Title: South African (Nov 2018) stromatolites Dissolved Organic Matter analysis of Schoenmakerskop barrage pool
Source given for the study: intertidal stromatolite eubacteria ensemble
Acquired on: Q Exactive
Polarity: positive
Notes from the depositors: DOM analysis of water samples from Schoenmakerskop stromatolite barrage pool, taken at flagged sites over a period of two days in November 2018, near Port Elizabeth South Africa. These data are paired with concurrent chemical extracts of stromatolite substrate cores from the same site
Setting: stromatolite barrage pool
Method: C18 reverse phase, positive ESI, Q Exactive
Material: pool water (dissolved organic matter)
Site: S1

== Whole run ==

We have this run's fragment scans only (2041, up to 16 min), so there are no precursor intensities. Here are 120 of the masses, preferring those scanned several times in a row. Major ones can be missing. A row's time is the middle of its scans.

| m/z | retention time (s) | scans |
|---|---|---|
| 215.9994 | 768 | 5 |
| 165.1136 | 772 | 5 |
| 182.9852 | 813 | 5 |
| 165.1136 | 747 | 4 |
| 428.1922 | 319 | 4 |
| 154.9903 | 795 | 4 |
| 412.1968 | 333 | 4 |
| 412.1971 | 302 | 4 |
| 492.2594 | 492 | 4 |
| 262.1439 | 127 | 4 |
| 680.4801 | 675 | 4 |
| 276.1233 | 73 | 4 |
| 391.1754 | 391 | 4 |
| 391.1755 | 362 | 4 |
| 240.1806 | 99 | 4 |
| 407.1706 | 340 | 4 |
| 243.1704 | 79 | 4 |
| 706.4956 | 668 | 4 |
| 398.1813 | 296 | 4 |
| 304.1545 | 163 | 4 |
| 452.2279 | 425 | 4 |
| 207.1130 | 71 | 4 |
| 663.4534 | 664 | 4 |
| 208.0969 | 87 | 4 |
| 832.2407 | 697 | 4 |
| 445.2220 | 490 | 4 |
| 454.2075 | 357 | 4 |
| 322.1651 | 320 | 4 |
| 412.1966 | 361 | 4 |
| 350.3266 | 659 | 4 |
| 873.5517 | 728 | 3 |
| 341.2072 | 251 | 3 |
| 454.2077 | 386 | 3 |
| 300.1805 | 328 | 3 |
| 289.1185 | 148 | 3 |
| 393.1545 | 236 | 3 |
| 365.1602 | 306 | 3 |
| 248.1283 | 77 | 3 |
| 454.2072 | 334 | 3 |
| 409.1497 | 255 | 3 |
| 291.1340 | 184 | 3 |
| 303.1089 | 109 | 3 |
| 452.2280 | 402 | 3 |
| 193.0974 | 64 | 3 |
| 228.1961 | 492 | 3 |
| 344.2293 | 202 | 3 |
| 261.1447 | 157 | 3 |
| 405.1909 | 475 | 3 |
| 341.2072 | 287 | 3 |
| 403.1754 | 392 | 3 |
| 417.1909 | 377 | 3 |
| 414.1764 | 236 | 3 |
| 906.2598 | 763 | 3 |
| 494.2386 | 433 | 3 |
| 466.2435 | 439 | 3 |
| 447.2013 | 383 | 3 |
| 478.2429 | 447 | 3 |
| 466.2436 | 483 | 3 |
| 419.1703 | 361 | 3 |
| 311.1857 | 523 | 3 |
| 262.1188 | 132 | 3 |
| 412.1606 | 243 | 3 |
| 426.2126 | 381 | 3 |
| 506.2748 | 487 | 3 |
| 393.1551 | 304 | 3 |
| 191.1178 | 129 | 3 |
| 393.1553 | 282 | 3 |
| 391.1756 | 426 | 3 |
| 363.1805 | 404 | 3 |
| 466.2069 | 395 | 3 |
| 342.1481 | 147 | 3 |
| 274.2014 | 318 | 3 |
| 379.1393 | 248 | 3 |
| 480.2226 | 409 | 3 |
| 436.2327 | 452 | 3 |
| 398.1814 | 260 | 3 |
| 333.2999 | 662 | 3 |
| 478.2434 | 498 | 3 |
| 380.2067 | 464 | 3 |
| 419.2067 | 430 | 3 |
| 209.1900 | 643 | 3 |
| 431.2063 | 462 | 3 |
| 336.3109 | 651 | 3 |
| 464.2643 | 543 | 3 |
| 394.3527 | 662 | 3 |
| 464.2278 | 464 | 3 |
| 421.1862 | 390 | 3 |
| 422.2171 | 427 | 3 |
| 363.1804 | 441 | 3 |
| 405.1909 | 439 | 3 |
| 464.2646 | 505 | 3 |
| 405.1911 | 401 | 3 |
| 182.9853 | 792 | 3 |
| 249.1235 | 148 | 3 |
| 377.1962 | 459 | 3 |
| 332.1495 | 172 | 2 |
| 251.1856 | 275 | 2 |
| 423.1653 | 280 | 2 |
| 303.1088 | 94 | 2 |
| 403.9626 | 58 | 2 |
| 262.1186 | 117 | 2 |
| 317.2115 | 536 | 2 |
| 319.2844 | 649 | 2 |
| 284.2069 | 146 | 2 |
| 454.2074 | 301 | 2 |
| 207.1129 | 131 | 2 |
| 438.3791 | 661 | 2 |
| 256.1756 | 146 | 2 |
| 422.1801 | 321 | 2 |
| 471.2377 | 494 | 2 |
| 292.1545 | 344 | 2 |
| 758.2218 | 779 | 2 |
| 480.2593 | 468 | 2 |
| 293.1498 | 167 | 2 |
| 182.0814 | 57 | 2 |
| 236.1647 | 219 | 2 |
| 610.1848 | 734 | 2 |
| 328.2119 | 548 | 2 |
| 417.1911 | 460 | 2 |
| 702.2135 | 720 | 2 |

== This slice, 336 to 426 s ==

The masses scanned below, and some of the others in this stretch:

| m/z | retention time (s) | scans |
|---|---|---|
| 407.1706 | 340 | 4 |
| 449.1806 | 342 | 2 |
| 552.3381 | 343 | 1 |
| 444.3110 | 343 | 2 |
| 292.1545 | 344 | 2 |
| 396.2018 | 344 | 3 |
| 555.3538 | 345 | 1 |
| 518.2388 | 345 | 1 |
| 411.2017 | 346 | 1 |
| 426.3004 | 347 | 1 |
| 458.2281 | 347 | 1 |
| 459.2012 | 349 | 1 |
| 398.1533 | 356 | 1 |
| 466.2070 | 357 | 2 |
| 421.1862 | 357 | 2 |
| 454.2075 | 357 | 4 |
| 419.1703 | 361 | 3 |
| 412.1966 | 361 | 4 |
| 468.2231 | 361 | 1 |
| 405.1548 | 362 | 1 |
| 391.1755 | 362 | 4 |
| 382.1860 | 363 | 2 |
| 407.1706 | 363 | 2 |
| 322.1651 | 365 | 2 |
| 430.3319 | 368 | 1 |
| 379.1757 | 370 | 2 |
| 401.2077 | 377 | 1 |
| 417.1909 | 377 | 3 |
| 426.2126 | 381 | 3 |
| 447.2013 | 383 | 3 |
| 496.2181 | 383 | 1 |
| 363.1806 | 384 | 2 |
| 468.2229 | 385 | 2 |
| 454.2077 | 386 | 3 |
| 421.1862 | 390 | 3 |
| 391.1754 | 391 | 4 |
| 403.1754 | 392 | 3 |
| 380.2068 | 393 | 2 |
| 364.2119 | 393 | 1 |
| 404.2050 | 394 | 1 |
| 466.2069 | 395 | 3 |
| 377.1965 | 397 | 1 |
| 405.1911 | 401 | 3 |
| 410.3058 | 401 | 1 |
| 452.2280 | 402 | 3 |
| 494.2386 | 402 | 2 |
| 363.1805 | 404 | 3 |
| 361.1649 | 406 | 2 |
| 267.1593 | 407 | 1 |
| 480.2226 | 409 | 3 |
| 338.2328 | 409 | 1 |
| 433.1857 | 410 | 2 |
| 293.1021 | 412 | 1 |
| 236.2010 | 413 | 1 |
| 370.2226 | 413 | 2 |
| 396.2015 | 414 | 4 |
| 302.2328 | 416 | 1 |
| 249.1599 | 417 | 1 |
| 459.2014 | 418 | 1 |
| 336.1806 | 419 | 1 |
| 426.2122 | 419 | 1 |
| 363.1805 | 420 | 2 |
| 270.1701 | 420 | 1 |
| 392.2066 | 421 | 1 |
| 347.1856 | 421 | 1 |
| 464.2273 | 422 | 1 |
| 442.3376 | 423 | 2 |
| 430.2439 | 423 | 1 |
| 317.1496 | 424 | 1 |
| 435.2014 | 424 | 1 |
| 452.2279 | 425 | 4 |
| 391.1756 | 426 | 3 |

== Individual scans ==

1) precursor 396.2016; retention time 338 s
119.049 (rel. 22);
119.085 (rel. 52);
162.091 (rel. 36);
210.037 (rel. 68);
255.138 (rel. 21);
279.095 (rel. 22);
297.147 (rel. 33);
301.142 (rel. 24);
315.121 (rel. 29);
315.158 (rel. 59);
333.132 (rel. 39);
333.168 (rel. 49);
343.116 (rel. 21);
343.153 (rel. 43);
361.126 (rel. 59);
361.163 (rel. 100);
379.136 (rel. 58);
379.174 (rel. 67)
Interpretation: The ion is C20H30NO7+.

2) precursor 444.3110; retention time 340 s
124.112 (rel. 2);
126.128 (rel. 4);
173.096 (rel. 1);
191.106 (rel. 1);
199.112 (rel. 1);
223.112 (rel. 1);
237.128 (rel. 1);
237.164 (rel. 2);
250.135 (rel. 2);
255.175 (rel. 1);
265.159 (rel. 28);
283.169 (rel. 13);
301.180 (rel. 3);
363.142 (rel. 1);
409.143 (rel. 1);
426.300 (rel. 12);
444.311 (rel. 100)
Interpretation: Ion C27H42NO4+, likely [M+H]+ of C27H41NO4; structure open. Class: Steroids and steroid derivatives.
Fragment ions:
444.311 C27H42NO4+ (precursor)
426.300 C27H40NO3+ loss of H2O
301.180 C19H25O3+
283.169 C19H23O2+
237.164 C18H21+
223.112 C16H15O+
173.096 C12H13O+
126.128 C8H16N+
124.112 C8H14N+

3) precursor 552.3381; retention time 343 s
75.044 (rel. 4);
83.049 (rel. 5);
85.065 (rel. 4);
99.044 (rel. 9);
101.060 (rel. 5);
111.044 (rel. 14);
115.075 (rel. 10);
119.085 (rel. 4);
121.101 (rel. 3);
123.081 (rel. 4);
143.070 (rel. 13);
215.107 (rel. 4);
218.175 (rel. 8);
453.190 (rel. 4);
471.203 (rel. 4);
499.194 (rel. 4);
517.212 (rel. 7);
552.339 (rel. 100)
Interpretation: Tentative formulas, best first: C26H50NO11+, score 0.57. If C26H50NO11+: fragments: 218.175 C11H24NO3+, 215.107 C14H15O2+, 143.070 C7H11O3+, 123.081 C8H11O+, 121.101 C9H13+, 119.085 C9H11+, 115.075 C6H11O2+, 111.044 C6H7O2+, 101.060 C5H9O2+, 99.044 C5H7O2+, 85.065 C5H9O+, 83.049 C5H7O+, 75.044 C3H7O2+.

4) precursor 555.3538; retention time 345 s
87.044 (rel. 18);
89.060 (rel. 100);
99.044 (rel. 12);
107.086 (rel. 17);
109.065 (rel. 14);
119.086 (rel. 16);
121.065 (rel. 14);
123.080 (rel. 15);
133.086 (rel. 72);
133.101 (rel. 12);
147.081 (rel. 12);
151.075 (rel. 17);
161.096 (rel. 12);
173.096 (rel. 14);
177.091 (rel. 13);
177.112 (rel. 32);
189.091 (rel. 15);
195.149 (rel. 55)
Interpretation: Best ion formula, uncertain: C30H51O9+.
Fragment ions:
189.091 C12H13O2+
177.112 C8H17O4+
177.091 C11H13O2+
173.096 C12H13O+
161.096 C11H13O+
151.075 C9H11O2+
147.081 C10H11O+
133.101 C10H13+
133.086 C6H13O3+
123.080 C8H11O+
121.065 C8H9O+
119.086 C9H11+
109.065 C7H9O+
107.086 C8H11+
99.044 C5H7O2+
89.060 C4H9O2+
87.044 C4H7O2+

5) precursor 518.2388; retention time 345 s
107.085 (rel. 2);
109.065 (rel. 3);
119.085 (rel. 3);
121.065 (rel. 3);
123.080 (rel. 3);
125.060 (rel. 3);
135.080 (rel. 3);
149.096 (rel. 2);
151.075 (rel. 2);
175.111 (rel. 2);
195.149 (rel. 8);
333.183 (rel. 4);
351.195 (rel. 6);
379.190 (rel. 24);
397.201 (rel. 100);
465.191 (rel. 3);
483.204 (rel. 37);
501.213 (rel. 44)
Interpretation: Ion C27H36NO9+, likely [M+NH4]+ of C27H32O9; structure open.
Fragment ions:
501.213 C27H33O9+ loss of NH3
397.201 C24H29O5+
379.190 C24H27O4+
351.195 C23H27O3+

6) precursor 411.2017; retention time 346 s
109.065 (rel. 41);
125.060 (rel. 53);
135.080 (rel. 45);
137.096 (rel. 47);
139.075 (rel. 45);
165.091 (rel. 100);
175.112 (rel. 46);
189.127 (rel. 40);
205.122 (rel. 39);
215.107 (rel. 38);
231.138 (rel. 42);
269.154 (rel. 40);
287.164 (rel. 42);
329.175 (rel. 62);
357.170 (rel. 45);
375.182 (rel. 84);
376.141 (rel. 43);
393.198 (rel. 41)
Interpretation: Mass differences fit 3 H2O to 357.170, C6H12O6 to 231.138. Small ions: 165.091 C10H13O2+, 139.075 C8H11O2+, 137.096 C9H13O+, 135.080 C9H11O+, 125.060 C7H9O2+, 109.065 C7H9O+.

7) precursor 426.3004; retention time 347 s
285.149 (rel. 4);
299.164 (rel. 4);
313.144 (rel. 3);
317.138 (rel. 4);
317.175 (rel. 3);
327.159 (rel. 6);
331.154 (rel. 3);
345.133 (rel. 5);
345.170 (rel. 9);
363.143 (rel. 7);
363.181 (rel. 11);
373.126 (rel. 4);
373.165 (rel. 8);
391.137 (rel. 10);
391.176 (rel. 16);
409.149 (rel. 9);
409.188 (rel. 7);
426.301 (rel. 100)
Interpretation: The ion is C27H40NO3+. This ion alone may not settle the call.

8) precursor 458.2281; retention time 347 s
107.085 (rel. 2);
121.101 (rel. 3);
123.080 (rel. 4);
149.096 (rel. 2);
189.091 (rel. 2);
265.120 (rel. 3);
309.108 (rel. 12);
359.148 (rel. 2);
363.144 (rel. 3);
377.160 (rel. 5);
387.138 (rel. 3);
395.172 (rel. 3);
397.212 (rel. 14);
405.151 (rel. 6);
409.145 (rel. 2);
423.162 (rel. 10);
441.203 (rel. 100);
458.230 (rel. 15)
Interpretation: Best ion formula, uncertain: C24H32N3O6+.
Fragment ions:
458.230 C24H32N3O6+ (precursor)
441.203 C24H29N2O6+ loss of NH3
397.212 C23H29N2O4+ loss of CH3NO2
309.108 C14H17N2O6+

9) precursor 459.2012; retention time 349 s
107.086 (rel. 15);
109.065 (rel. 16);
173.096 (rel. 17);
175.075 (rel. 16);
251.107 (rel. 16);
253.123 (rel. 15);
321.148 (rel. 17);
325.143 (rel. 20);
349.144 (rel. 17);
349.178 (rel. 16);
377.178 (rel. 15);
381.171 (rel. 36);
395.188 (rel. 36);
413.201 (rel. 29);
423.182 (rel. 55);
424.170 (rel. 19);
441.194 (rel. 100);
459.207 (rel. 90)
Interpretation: Small ions: 109.065 C7H9O+, 107.086 C8H11+.

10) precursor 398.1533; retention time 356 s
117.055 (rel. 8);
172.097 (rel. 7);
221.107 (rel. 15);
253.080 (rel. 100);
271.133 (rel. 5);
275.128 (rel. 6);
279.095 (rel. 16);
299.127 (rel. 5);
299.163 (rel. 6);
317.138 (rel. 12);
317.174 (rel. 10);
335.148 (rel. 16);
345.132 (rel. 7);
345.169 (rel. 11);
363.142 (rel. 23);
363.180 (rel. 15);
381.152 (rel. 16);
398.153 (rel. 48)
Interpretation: Ion C21H24N3O3S+, likely [M+H]+ of C21H23N3O3S; structure open. Class: Benzothiazepines.
Structure candidates for C21H23N3O3S [M+H]+, most likely first:
47% O=C(O)COCCN1CCN(C2=Nc3ccccc3Sc3ccccc32)CC1
53% not listed
Fragment ions:
398.153 C21H24N3O3S+ (precursor)
299.163 C19H23O3+ loss of C2HN3S
279.095 C17H15N2S+
271.133 C17H19O3+
253.080 C15H13N2S+
221.107 C15H13N2+
172.097 C8H14NO3+
117.055 C5H9O3+

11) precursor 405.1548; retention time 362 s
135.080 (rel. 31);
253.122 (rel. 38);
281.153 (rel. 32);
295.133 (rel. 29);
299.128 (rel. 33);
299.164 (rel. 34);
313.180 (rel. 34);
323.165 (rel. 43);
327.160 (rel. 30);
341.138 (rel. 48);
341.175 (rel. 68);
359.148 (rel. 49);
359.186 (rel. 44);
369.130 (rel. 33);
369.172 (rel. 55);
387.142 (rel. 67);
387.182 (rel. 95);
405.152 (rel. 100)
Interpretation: Best ion formula, uncertain: C21H25O8+. Possibly formed in the source.
Fragment ions:
405.152 C21H25O8+ (precursor)
359.148 C20H23O6+ loss of CH2O2
341.138 C20H21O5+ loss of CH2O2 + H2O
327.160 C20H23O4+ loss of CH2O4
299.164 C19H23O3+
299.128 C18H19O4+
295.133 C19H19O3+
281.153 C19H21O2+
253.122 C17H17O2+
135.080 C9H11O+

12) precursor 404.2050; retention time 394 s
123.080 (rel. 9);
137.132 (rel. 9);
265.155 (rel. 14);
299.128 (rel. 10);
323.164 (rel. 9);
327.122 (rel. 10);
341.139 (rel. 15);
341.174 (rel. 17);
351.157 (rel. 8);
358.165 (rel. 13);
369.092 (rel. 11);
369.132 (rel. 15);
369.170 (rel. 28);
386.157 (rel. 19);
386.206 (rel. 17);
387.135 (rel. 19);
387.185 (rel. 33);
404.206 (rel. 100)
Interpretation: The ion is C20H31NNaO6+. This ion alone may not settle the call.

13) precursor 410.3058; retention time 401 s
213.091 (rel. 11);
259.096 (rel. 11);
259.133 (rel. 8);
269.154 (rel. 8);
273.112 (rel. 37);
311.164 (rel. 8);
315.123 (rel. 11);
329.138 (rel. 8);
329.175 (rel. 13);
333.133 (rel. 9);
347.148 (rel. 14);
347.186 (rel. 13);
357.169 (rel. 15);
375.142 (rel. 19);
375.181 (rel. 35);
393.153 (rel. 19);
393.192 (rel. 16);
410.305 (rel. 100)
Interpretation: Best ion formula, uncertain: C27H40NO2+. Some main peaks are unassigned, so the spectrum may be mixed.

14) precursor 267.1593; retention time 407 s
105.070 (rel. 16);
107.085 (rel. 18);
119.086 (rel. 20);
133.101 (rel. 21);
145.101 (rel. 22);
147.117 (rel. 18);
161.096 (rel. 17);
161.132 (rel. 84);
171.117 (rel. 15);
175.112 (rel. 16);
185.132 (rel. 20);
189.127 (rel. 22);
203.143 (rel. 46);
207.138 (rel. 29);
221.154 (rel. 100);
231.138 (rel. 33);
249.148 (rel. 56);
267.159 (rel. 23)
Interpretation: Ion C15H23O4+, likely [M+H]+ of C15H22O4; structure open.
Fragment ions:
267.159 C15H23O4+ (precursor)
249.148 C15H21O3+ loss of H2O
231.138 C15H19O2+ loss of 2 H2O
221.154 C14H21O2+ loss of CH2O2
207.138 C13H19O2+ loss of C2H4O2
203.143 C14H19O+ loss of CH2O2 + H2O
189.127 C13H17O+ loss of C2H6O3
185.132 C14H17+
175.112 C12H15O+ loss of C3H8O3
171.117 C13H15+
161.132 C12H17+
161.096 C11H13O+
147.117 C11H15+
145.101 C11H13+
133.101 C10H13+
119.086 C9H11+
107.085 C8H11+
105.070 C8H9+

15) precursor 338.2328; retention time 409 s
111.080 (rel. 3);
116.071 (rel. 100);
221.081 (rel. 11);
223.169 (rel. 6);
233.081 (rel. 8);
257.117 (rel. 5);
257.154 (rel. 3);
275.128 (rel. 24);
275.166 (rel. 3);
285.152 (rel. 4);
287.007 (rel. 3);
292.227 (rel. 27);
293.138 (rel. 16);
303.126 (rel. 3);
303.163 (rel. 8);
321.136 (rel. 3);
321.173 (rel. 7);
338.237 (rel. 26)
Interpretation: Best ion formula, uncertain: C19H32NO4+. The call may need more than this one scan.
Fragment ions:
292.227 C18H30NO2+ loss of CH2O2
223.169 C14H23O2+

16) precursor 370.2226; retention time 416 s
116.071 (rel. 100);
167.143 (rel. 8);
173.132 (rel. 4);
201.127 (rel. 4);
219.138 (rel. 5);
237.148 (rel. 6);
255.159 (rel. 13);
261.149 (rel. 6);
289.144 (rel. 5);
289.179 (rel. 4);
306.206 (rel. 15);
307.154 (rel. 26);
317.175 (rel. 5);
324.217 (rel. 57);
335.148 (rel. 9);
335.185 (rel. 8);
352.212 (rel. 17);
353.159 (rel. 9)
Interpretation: The ion is C19H32NO6+. Class: Carboxylic acids and derivatives.
Fragment ions:
352.212 C19H30NO5+ loss of H2O
335.185 C19H27O5+ loss of H2O + NH3
324.217 C18H30NO4+ loss of CH2O2
317.175 C19H25O4+ loss of 2 H2O + NH3
307.154 C17H23O5+
306.206 C18H28NO3+ loss of CH2O2 + H2O
289.179 C18H25O3+
289.144 C17H21O4+
261.149 C16H21O3+
255.159 C14H23O4+
237.148 C14H21O3+
219.138 C14H19O2+
201.127 C14H17O+
167.143 C11H19O+
116.071 C5H10NO2+

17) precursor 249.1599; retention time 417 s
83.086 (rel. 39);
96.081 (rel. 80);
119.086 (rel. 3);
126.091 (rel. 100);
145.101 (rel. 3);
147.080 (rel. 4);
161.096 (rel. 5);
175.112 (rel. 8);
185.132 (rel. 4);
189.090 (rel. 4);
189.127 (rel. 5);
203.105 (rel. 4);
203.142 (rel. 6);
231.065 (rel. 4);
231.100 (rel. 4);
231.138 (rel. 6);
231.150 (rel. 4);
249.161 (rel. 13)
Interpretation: Best ion formula, uncertain: C14H21N2O2+.
Fragment ions:
249.161 C14H21N2O2+ (precursor)
189.127 C13H17O+ loss of CH4N2O
175.112 C12H15O+ loss of C2H6N2O
161.096 C11H13O+ loss of C3H8N2O
147.080 C10H11O+
126.091 C7H12NO+
96.081 C6H10N+
83.086 C6H11+

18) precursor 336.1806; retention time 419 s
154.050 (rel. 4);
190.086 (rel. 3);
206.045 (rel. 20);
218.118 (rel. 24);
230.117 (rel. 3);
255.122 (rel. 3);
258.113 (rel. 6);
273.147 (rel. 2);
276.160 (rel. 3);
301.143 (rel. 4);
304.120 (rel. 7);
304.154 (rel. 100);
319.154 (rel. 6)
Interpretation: The ion is C18H26NO5+.
Fragment ions:
319.154 C18H23O5+ loss of NH3
304.154 C17H22NO4+ loss of CH4O
258.113 C15H16NO3+
218.118 C13H16NO2+
206.045 C10H8NO4+

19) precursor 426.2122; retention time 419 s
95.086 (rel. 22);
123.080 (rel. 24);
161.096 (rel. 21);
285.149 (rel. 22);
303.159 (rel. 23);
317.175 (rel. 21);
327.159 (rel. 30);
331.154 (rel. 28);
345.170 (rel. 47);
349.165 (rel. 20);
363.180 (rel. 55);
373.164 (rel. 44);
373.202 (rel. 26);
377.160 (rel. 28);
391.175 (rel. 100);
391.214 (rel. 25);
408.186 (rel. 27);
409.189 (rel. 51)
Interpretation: Ion C21H32NO8+, likely [M+NH4]+ of C21H28O8; structure open.
Fragment ions:
391.175 C21H27O7+ loss of H2O + NH3
377.160 C20H25O7+
373.164 C21H25O6+ loss of 2 H2O + NH3
363.180 C20H27O6+ loss of CH5NO2
349.165 C19H25O6+ loss of C2H7NO2
345.170 C20H25O5+
331.154 C19H23O5+
327.159 C20H23O4+
317.175 C19H25O4+
303.159 C18H23O4+
285.149 C18H21O3+
161.096 C11H13O+
123.080 C8H11O+
95.086 C7H11+

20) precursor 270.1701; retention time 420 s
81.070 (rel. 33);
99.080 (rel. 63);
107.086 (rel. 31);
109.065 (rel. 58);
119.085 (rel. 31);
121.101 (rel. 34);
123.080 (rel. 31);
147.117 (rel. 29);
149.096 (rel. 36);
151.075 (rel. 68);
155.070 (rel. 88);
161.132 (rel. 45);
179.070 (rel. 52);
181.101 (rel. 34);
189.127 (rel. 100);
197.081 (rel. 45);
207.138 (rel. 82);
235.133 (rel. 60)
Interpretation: The ion is C14H24NO4+.
Fragment ions:
235.133 C14H19O3+ loss of H2O + NH3
207.138 C13H19O2+ loss of CH5NO2
197.081 C10H13O4+ loss of C4H11N
189.127 C13H17O+
181.101 C14H13+
161.132 C12H17+
155.070 C8H11O3+
151.075 C9H11O2+
149.096 C10H13O+
147.117 C11H15+
123.080 C8H11O+
121.101 C9H13+
119.085 C9H11+
109.065 C7H9O+
107.086 C8H11+
99.080 C6H11O+
81.070 C6H9+

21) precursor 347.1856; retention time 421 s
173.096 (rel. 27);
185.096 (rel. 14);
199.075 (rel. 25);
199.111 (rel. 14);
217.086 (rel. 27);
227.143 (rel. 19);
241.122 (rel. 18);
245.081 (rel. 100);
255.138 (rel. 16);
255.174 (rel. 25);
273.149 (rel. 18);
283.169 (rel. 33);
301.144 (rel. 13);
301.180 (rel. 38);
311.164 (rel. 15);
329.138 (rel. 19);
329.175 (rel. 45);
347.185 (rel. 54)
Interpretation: The ion is C20H27O5+.
Fragment ions:
347.185 C20H27O5+ (precursor)
329.175 C20H25O4+ loss of H2O
311.164 C20H23O3+ loss of 2 H2O
301.180 C19H25O3+ loss of CH2O2
301.144 C18H21O4+ loss of C2H6O
283.169 C19H23O2+ loss of CH2O2 + H2O
273.149 C17H21O3+ loss of C3H6O2
255.174 C18H23O+ loss of C2H4O4
255.138 C17H19O2+ loss of C3H8O3
245.081 C14H13O4+
241.122 C16H17O2+
227.143 C16H19O+
217.086 C13H13O3+
199.111 C14H15O+
199.075 C13H11O2+
185.096 C13H13O+
173.096 C12H13O+

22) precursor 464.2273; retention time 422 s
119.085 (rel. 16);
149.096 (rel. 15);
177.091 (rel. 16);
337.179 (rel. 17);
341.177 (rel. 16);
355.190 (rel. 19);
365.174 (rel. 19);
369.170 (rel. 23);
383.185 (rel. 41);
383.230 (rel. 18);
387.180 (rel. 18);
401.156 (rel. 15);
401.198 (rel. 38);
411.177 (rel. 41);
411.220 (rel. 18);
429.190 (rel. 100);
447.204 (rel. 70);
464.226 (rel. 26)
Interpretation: Ion C24H34NO8+, likely [M+NH4]+ of C24H30O8; structure open.
Fragment ions:
464.226 C24H34NO8+ (precursor)
429.190 C24H29O7+ loss of H2O + NH3
387.180 C22H27O6+ loss of C2H7NO2
383.185 C23H27O5+
369.170 C22H25O5+
365.174 C23H25O4+
355.190 C22H27O4+
337.179 C22H25O3+
177.091 C11H13O2+
149.096 C10H13O+
119.085 C9H11+

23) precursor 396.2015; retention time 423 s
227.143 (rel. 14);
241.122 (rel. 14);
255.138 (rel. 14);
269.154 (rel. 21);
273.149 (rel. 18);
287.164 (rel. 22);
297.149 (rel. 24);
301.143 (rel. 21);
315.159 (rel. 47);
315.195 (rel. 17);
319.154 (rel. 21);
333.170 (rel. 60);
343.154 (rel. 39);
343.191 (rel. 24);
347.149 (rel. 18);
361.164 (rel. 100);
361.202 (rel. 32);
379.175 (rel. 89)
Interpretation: Ion C20H30NO7+, likely [M+NH4]+ of C20H26O7; structure open.
Fragment ions:
379.175 C20H27O7+ loss of NH3
361.164 C20H25O6+ loss of H2O + NH3
347.149 C19H23O6+
343.154 C20H23O5+ loss of 2 H2O + NH3
333.170 C19H25O5+ loss of CH5NO2
319.154 C18H23O5+ loss of C2H7NO2
315.159 C19H23O4+
301.143 C18H21O4+
297.149 C19H21O3+
287.164 C18H23O3+
273.149 C17H21O3+
269.154 C18H21O2+
255.138 C17H19O2+
227.143 C16H19O+

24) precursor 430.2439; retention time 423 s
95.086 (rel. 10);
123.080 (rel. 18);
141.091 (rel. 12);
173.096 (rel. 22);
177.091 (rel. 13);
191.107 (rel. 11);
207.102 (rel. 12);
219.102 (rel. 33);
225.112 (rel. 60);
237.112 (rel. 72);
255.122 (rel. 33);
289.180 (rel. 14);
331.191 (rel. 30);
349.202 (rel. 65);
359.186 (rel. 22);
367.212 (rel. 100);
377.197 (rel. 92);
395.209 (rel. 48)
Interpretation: Ion C21H36NO8+, likely [M+NH4]+ of C21H32O8; structure open.
Fragment ions:
377.197 C21H29O6+ loss of 2 H2O + NH3
367.212 C20H31O6+ loss of CH5NO2
359.186 C21H27O5+
349.202 C20H29O5+
331.191 C20H27O4+
289.180 C18H25O3+
255.122 C13H19O5+
237.112 C13H17O4+
225.112 C12H17O4+
219.102 C13H15O3+
207.102 C12H15O3+
191.107 C12H15O2+
177.091 C11H13O2+
173.096 C12H13O+
141.091 C8H13O2+
123.080 C8H11O+
95.086 C7H11+

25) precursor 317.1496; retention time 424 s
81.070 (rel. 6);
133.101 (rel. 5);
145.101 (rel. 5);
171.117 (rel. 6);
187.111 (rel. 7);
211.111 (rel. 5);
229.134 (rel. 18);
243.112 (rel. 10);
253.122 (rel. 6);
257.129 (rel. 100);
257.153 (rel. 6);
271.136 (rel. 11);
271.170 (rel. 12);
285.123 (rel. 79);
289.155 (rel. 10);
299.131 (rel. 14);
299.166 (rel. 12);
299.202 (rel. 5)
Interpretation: Ion C17H21N2O4+, likely [M+H]+ of C17H20N2O4; structure open.
Fragment ions:
289.155 C16H21N2O3+ loss of CO
285.123 C16H17N2O3+ loss of CH4O
257.129 C15H17N2O2+ loss of C2H4O2
243.112 C14H15N2O2+ loss of C3H6O2
229.134 C14H17N2O+ loss of C3H4O3
211.111 C15H15O+
187.111 C13H15O+
171.117 C13H15+
145.101 C11H13+
133.101 C10H13+
81.070 C6H9+

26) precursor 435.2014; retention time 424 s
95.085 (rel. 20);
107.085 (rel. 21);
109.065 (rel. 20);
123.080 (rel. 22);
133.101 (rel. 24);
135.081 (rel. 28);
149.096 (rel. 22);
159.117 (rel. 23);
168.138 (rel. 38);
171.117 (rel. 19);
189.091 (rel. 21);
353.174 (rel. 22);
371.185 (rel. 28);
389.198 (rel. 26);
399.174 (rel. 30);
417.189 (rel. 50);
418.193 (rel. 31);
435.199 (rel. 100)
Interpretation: The ion is C23H31O8+.
Fragment ions:
435.199 C23H31O8+ (precursor)
371.185 C22H27O5+ loss of CH2O2 + H2O
353.174 C22H25O4+
189.091 C12H13O2+
171.117 C13H15+
159.117 C12H15+
149.096 C10H13O+
135.081 C9H11O+
133.101 C10H13+
123.080 C8H11O+
109.065 C7H9O+
107.085 C8H11+
95.085 C7H11+

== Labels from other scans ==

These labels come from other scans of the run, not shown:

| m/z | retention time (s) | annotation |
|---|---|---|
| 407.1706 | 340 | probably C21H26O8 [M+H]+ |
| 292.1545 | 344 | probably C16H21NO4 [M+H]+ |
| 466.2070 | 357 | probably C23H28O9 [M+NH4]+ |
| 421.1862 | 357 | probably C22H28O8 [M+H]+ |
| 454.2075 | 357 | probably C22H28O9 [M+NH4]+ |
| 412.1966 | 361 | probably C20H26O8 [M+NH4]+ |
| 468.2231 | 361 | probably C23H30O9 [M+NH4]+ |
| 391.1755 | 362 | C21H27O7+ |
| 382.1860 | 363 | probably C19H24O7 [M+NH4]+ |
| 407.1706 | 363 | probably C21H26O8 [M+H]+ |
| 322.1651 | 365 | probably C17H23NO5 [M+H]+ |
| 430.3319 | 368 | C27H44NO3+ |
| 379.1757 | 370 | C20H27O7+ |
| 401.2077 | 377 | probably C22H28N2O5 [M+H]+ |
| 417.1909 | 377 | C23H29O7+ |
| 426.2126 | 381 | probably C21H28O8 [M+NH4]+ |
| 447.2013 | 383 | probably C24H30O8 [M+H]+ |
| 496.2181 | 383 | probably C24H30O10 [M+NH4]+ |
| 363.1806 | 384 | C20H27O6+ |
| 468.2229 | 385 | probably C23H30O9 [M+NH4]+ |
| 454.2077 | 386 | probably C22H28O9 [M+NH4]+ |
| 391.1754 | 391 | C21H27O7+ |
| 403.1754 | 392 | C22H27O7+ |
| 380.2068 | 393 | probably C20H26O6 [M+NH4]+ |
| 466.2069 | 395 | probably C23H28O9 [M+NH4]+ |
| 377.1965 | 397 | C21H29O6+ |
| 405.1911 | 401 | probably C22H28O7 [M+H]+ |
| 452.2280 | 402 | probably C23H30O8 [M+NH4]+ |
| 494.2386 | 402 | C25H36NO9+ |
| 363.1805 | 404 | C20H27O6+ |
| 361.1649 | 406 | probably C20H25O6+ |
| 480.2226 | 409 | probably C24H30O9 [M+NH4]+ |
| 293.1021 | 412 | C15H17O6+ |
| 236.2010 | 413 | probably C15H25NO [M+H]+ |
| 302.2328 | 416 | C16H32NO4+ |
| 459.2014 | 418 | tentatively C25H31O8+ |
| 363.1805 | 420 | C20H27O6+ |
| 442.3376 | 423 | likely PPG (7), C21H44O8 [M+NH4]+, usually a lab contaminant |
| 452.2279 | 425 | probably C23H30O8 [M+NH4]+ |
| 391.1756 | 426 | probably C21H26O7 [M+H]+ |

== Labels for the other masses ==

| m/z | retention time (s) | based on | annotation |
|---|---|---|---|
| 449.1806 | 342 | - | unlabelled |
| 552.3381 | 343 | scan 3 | unlabelled |
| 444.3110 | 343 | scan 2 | probably C27H41NO4 [M+H]+ |
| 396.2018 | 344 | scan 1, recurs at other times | probably C20H30NO7+ (perhaps background, or a peak's tail) |
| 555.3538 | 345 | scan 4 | tentatively C30H51O9+ |
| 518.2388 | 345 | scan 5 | probably C27H32O9 [M+NH4]+ |
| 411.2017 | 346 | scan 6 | unlabelled |
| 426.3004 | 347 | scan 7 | probably C27H40NO3+ |
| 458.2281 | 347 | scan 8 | tentatively C24H32N3O6+ |
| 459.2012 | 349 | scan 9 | unlabelled |
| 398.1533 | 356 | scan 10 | probably C21H23N3O3S [M+H]+ |
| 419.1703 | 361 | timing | probably [M+H-H2O]+ of the molecule that gives 454.2075 (C22H28O9) |
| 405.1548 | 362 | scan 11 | tentatively C21H25O8+ |
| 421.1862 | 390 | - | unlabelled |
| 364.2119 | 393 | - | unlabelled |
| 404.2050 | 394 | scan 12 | probably C20H31NNaO6+ |
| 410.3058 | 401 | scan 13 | tentatively C27H40NO2+ (the spectrum may be mixed) |
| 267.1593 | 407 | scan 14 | probably C15H22O4 [M+H]+ |
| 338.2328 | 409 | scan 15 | tentatively C19H32NO4+ |
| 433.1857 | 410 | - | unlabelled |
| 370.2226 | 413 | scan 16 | C19H32NO6+ |
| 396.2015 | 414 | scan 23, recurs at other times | probably C20H26O7 [M+NH4]+ (perhaps background, or a peak's tail) |
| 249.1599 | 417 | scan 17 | tentatively C14H21N2O2+ |
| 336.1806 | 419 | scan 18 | C18H26NO5+ |
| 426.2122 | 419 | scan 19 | probably C21H28O8 [M+NH4]+ |
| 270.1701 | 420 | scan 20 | C14H24NO4+ |
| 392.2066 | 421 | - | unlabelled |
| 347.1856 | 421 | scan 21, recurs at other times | C20H27O5+ (perhaps background, or a peak's tail) |
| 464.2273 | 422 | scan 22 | probably C24H30O8 [M+NH4]+ |
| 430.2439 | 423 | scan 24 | probably C21H32O8 [M+NH4]+ |
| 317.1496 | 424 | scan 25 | probably C17H20N2O4 [M+H]+ |
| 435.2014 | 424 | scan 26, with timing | probably [M+H]+ of the molecule that gives 452.2279 (C23H30O8) |

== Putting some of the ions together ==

- At 357 s, 2 masses probably come from one molecule, C22H28O9: 454.2075 [M+NH4]+ and 419.1703 [M+H-H2O]+.
- At 425 s, 2 masses probably come from one molecule, C23H30O8: 452.2279 [M+NH4]+ and 435.2014 [M+H]+.